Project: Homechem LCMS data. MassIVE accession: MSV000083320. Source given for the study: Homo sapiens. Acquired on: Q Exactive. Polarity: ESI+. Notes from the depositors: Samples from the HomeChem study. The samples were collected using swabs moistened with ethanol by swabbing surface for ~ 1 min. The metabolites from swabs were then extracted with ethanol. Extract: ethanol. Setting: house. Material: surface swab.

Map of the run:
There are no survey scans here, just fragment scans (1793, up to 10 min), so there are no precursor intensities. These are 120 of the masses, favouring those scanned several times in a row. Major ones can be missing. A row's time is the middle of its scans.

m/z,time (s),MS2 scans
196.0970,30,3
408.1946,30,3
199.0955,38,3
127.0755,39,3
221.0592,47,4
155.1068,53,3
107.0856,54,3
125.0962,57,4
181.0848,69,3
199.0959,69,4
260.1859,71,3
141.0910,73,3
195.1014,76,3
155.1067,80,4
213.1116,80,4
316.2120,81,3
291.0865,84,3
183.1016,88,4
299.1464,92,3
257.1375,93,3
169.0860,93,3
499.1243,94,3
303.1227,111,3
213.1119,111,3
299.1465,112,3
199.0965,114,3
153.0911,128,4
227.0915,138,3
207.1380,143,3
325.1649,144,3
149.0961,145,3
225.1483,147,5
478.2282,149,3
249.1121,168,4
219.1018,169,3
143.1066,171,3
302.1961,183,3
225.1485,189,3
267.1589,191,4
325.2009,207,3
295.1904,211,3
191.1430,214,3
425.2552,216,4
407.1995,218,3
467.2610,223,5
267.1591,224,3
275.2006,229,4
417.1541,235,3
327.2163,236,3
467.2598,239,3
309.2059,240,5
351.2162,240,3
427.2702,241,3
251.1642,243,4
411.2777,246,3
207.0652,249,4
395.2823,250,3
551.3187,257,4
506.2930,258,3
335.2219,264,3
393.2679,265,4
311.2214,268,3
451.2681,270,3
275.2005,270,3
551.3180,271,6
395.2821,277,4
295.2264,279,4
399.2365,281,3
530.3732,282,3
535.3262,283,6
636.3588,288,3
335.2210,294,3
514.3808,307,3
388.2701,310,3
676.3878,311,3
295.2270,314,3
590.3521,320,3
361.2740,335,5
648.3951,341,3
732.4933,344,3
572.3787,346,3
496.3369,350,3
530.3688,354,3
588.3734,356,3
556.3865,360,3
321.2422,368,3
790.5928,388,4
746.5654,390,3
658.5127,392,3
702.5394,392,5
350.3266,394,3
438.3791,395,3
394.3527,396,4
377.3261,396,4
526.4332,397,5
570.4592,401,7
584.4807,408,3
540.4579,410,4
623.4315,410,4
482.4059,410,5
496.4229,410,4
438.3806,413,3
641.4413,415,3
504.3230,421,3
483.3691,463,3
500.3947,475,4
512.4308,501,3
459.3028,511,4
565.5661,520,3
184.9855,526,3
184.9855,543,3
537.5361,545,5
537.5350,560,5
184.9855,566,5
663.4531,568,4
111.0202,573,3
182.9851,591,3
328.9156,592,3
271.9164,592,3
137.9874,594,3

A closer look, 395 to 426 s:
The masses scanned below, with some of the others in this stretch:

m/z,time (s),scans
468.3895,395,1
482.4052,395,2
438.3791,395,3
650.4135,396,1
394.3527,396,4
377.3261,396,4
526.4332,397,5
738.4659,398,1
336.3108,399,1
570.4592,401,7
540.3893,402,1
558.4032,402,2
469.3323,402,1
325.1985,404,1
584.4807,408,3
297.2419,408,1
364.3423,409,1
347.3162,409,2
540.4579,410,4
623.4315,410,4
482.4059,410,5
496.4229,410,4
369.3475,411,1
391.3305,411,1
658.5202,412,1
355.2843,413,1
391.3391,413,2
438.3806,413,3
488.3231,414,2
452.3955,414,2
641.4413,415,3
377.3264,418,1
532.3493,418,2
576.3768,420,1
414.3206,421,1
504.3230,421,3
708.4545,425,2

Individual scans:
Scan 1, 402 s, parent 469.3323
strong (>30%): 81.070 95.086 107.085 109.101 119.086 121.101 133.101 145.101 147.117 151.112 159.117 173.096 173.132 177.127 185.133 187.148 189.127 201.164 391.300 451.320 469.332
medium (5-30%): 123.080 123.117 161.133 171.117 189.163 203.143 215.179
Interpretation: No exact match. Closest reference: Alisol B 23-acetate, CC(=O)OC(CC(C)C1=C2CC(O)C3C4(C)CCC(=O)C(C)(C)C4CCC3(C)C2(C)CC1)C1OC1(C)C ([M+H-H2O]+ 497.3625), shifted by -28.0313 (-C2H4). That gives C30H45O4+. The scaffold is a hypothesis.
Peaks: 81.070 C6H9+ | 95.086 C7H11+ | 107.085 C8H11+ | 109.101 C8H13+ | 119.086 C9H11+ | 123.117 C9H15+ | 145.101 C11H13+ | 147.117 C11H15+ | 159.117 C12H15+ | 161.133 C12H17+ | 171.117 C13H15+ | 173.132 C13H17+ | 177.127 C12H17O+ | 185.133 C14H17+ | 187.148 C14H19+ | 189.127 C13H17O+ | 189.163 C14H21+ | 201.164 C15H21+ | 203.143 C14H19O+ | 215.179 C16H23+ | 391.300 C28H39O+ | 469.332 C30H45O4+ (precursor)

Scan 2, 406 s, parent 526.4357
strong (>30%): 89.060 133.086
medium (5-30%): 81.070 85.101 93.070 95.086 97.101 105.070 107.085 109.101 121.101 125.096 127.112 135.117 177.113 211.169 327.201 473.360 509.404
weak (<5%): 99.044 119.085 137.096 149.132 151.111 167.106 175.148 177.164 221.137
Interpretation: Low-mass fragments fit 135.117 C10H15+, 127.112 C8H15O+, 109.101 C8H13+, 107.085 C8H11+, 105.070 C8H9+, 97.101 C7H13+, 95.086 C7H11+, 93.070 C7H9+, 89.060 C4H9O2+, 85.101 C6H13+, 81.070 C6H9+. Commonly read as 89.060 (polyethylene glycol unit), though other structures fit.

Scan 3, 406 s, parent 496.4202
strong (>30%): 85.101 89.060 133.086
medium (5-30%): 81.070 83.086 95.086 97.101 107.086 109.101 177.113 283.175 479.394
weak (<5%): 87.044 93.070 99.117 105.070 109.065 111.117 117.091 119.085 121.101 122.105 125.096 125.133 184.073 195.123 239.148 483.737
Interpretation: Tentatively 3,6,9,12,15,18-Hexaoxadotriacontan-1-ol, CCCCCCCCCCCCCCOCCOCCOCCOCCOCCOCCO or a related isomer (C26H54O7, [M+NH4]+). (p = 0.57). Class: Organooxygen compounds.
Peaks: 81.070 C6H9+ | 83.086 C6H11+ | 85.101 C6H13+ | 87.044 C4H7O2+ | 93.070 C7H9+ | 95.086 C7H11+ | 97.101 C7H13+ | 105.070 C8H9+ | 107.086 C8H11+ | 109.101 C8H13+ | 283.175 C12H27O7+ | 479.394 C26H55O7+

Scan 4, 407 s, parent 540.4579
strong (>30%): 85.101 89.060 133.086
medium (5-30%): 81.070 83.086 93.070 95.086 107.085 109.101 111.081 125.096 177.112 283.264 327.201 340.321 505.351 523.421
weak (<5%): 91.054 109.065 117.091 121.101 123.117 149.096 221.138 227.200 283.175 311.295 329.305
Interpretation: Low-mass fragments fit 111.081 C7H11O+, 109.101 C8H13+, 107.085 C8H11+, 95.086 C7H11+, 93.070 C7H9+, 89.060 C4H9O2+, 85.101 C6H13+, 83.086 C6H11+, 81.070 C6H9+. Commonly read as 89.060 (polyethylene glycol unit), though other structures fit.

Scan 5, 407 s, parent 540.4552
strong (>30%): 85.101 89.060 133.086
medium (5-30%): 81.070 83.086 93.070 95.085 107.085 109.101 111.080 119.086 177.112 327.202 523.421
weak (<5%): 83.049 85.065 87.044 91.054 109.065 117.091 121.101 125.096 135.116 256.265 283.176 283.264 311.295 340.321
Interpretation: Low-mass fragments fit 119.086 C9H11+, 111.080 C7H11O+, 109.101 C8H13+, 107.085 C8H11+, 95.085 C7H11+, 93.070 C7H9+, 89.060 C4H9O2+, 85.101 C6H13+, 83.086 C6H11+, 81.070 C6H9+. Commonly read as 89.060 (polyethylene glycol unit), though other structures fit.

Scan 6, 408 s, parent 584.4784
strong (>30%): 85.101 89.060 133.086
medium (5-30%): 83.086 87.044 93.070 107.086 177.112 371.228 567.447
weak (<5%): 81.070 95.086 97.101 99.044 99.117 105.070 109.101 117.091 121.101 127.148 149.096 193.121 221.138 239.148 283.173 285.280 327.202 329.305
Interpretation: Low-mass fragments fit 107.086 C8H11+, 93.070 C7H9+, 89.060 C4H9O2+, 87.044 C4H7O2+, 85.101 C6H13+, 83.086 C6H11+. Commonly read as 89.060 (polyethylene glycol unit), though other structures fit.

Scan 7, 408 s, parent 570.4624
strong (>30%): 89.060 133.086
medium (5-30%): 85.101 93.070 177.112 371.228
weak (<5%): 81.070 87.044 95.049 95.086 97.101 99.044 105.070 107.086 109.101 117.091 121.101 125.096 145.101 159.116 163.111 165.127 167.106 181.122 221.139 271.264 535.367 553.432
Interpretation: Low-mass fragments fit 93.070 C7H9+, 89.060 C4H9O2+, 85.101 C6H13+. Commonly read as 89.060 (polyethylene glycol unit), though other structures fit.

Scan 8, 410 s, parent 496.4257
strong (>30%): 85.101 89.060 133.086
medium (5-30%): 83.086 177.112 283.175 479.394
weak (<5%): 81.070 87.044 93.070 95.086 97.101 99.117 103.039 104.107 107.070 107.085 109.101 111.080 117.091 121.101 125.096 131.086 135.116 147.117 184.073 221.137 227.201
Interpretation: Low-mass fragments fit 89.060 C4H9O2+, 85.101 C6H13+, 83.086 C6H11+. Commonly read as 89.060 (polyethylene glycol unit), though other structures fit.

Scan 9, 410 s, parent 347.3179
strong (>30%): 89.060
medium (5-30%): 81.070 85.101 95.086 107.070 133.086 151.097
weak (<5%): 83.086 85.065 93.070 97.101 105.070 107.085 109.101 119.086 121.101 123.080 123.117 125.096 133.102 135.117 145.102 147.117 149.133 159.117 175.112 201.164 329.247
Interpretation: Tentatively 2-[2-(2-tetradecoxyethoxy)ethoxy]ethanol, CCCCCCCCCCCCCCOCCOCCOCCO or a related isomer (C20H42O4, [M+H]+). (p = 0.52). Class: Organooxygen compounds.
Possible structures for C20H42O4 [M+H]+ (probability): 2-[2-(2-tetradecoxyethoxy)ethoxy]ethanol, CCCCCCCCCCCCCCOCCOCCOCCO 0.41 | something else 0.59
Peaks: 81.070 C6H9+ | 85.101 C6H13+ | 95.086 C7H11+ | 107.070 C4H11O3+ | 151.097 C6H15O4+

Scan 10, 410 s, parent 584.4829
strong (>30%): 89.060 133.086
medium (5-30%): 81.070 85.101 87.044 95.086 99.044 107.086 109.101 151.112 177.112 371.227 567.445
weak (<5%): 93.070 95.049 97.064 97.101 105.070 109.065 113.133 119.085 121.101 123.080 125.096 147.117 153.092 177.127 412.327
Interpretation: Low-mass fragments fit 151.112 C10H15O+, 109.101 C8H13+, 107.086 C8H11+, 99.044 C5H7O2+, 95.086 C7H11+, 89.060 C4H9O2+, 87.044 C4H7O2+, 85.101 C6H13+, 81.070 C6H9+. Commonly read as 89.060 (polyethylene glycol unit), though other structures fit.

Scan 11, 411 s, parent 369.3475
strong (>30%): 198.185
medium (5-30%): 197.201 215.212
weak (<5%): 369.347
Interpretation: C22H45N2O2+; most likely C22H44N2O2 as [M+H]+. No structure assigned. (p = 0.99).
Possible structures for C22H44N2O2 [M+H]+ (probability): N-[2-(decanoylamino)ethyl]decanamide, CCCCCCCCCC(=O)NCCNC(=O)CCCCCCCCC 0.35 | something else 0.65
Peaks: 197.201 C12H25N2+ | 198.185 C12H24NO+ | 215.212 C12H27N2O+ | 369.347 C22H45N2O2+ (precursor)

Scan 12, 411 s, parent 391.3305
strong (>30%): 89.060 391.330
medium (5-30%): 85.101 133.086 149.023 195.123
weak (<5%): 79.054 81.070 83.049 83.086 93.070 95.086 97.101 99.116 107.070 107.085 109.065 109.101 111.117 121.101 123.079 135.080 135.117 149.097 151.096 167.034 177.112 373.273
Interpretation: Appears at about the same time as scan 11, and the two masses fit one molecule, C22H44N2O2, as [M+H]+ there and [M+Na]+ here. The ion is then C22H44N2NaO2+.
Peaks: 83.086 C6H11+ | 85.101 C6H13+ | 391.330 C22H44N2NaO2+ (precursor)

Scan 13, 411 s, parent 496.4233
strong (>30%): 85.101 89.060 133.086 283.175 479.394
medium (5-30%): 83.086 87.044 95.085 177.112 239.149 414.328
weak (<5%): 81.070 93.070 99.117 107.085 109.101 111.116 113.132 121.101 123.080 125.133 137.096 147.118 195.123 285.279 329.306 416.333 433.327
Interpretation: Tentatively 3,6,9,12,15,18-Hexaoxadotriacontan-1-ol, CCCCCCCCCCCCCCOCCOCCOCCOCCOCCOCCO or a related isomer (C26H54O7, [M+NH4]+). (p = 0.58). Class: Organooxygen compounds.
Peaks: 83.086 C6H11+ | 85.101 C6H13+ | 87.044 C4H7O2+ | 93.070 C7H9+ | 95.085 C7H11+ | 239.149 C10H23O6+ | 283.175 C12H27O7+ | 479.394 C26H55O7+

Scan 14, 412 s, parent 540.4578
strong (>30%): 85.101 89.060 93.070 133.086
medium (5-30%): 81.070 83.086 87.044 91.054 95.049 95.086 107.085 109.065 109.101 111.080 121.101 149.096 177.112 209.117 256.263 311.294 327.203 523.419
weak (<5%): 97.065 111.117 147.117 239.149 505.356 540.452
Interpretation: Low-mass fragments fit 149.096 C10H13O+, 111.080 C7H11O+, 109.101 C8H13+, 109.065 C7H9O+, 107.085 C8H11+, 95.086 C7H11+, 95.049 C6H7O+, 93.070 C7H9+, 91.054 C7H7+, 89.060 C4H9O2+, 87.044 C4H7O2+, 85.101 C6H13+, 83.086 C6H11+, 81.070 C6H9+. Commonly read as 89.060 (polyethylene glycol unit), though other structures fit.

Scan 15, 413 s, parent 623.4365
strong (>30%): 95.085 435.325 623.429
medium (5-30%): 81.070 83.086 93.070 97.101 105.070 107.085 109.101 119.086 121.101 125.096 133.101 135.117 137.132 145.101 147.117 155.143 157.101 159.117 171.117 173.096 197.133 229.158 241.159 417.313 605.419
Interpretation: Low-mass fragments fit 171.117 C13H15+, 159.117 C12H15+, 157.101 C12H13+, 155.143 C10H19O+, 147.117 C11H15+, 145.101 C11H13+, 137.132 C10H17+, 135.117 C10H15+, 119.086 C9H11+, 109.101 C8H13+, 107.085 C8H11+, 105.070 C8H9+, 97.101 C7H13+, 95.085 C7H11+, 93.070 C7H9+, 83.086 C6H11+, 81.070 C6H9+.

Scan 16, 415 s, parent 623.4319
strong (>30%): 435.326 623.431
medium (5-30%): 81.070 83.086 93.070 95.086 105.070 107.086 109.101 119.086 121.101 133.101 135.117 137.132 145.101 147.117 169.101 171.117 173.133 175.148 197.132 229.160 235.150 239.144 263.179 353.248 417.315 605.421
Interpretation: Ion formula probably C39H59O6+. (p = 0.58).
Peaks: 81.070 C6H9+ | 83.086 C6H11+ | 93.070 C7H9+ | 95.086 C7H11+ | 105.070 C8H9+ | 107.086 C8H11+ | 109.101 C8H13+ | 119.086 C9H11+ | 135.117 C10H15+ | 137.132 C10H17+ | 145.101 C11H13+ | 147.117 C11H15+ | 169.101 C13H13+ | 171.117 C13H15+ | 173.133 C13H17+ | 175.148 C13H19+ | 197.132 C15H17+ | 229.160 C16H21O+ | 239.144 C17H19O+ | 263.179 C20H23+ | 353.248 C24H33O2+ | 417.315 C30H41O+ | 435.326 C30H43O2+ | 605.421 C39H57O5+ | 623.431 C39H59O6+ (precursor)

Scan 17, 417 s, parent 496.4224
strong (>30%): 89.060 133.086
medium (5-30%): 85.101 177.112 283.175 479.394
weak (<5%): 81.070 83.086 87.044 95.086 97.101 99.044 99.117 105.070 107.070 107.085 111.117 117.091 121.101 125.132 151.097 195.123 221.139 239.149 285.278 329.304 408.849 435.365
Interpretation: Tentatively 3,6,9,12,15,18-Hexaoxadotriacontan-1-ol, CCCCCCCCCCCCCCOCCOCCOCCOCCOCCOCCO or a related isomer (C26H54O7, [M+NH4]+). (p = 0.59). Class: Organooxygen compounds.
Peaks: 85.101 C6H13+ | 283.175 C12H27O7+ | 479.394 C26H55O7+

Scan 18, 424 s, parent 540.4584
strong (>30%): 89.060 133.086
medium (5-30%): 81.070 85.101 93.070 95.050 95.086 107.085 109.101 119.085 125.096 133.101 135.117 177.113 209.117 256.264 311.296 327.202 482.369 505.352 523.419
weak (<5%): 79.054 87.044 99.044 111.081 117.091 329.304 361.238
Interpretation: Low-mass fragments fit 135.117 C10H15+, 119.085 C9H11+, 109.101 C8H13+, 107.085 C8H11+, 95.086 C7H11+, 95.050 C6H7O+, 93.070 C7H9+, 89.060 C4H9O2+, 85.101 C6H13+, 81.070 C6H9+. Commonly read as 89.060 (polyethylene glycol unit), though other structures fit.

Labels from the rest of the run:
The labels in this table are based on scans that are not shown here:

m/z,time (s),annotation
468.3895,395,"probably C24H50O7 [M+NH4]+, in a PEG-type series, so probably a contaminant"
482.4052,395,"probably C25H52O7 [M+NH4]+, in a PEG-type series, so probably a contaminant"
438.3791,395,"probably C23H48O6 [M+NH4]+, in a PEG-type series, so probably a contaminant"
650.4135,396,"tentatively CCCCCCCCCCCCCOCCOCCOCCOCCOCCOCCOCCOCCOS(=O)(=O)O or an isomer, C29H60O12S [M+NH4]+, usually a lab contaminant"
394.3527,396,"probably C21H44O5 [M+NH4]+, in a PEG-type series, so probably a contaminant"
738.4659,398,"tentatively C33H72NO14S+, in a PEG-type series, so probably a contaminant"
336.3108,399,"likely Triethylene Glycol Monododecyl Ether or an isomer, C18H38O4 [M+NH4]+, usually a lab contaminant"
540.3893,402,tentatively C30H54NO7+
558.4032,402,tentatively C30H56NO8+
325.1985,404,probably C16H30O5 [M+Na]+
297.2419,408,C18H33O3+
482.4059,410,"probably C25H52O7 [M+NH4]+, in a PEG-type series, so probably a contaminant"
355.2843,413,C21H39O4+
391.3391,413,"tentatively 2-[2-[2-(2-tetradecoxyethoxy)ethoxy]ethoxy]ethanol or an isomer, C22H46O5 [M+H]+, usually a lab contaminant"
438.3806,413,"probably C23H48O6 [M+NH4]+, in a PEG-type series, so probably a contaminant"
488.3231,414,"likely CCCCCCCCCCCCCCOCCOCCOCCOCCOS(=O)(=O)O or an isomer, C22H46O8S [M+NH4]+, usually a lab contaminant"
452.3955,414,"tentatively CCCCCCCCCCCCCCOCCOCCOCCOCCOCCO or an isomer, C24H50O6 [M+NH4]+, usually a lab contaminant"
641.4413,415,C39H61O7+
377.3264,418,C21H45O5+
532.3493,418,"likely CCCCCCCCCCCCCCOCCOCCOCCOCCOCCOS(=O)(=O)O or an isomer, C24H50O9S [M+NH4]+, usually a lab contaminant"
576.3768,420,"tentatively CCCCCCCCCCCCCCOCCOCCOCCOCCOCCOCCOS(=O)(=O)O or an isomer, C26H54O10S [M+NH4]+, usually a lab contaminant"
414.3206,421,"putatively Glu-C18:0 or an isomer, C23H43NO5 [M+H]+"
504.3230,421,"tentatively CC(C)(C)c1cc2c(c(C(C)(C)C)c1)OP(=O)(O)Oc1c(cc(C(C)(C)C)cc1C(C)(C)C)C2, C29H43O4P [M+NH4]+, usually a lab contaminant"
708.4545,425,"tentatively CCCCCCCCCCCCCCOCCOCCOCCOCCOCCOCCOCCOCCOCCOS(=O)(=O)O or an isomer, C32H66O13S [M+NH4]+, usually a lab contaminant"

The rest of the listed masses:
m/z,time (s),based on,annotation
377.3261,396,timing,"probably [M+H]+ of the molecule that gives 394.3527 (C21H44O5), in a PEG-type series, so probably a contaminant"
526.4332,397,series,"likely an ethoxylated polymer, one of a series 44.026 Da apart in neutral mass"
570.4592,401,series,"likely an ethoxylated polymer, one of a series 44.026 Da apart in neutral mass"
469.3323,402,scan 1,C30H45O4+
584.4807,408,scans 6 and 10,unknown
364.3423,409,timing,"probably [M+NH4]+ of the molecule that gives 347.3162 (tentatively 2-[2-(2-tetradecoxyethoxy)ethoxy]ethanol or an isomer), usually a lab contaminant"
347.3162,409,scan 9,"tentatively 2-[2-(2-tetradecoxyethoxy)ethoxy]ethanol or an isomer, C20H42O4 [M+H]+, usually a lab contaminant"
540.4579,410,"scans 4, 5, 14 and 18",unknown
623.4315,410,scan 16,tentatively C39H59O6+
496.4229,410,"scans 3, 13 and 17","tentatively 3,6,9,12,15,18-Hexaoxadotriacontan-1-ol or an isomer, C26H54O7 [M+NH4]+, usually a lab contaminant"
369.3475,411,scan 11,probably C22H44N2O2 [M+H]+
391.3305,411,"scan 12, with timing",probably [M+Na]+ of the molecule that gives 369.3475 (C22H44N2O2)
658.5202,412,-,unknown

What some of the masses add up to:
- At 396 s, 2 masses probably come from one molecule, C21H44O5, in a PEG-type series, so probably a contaminant: 394.3527 [M+NH4]+ and 377.3261 [M+H]+.
- At 409 s, 2 masses probably come from one molecule, tentatively 2-[2-(2-tetradecoxyethoxy)ethoxy]ethanol or an isomer (C20H42O4), usually a lab contaminant: 347.3162 [M+H]+ and 364.3423 [M+NH4]+.
- At 411 s, 2 masses probably come from one molecule, C22H44N2O2: 369.3475 [M+H]+ and 391.3305 [M+Na]+.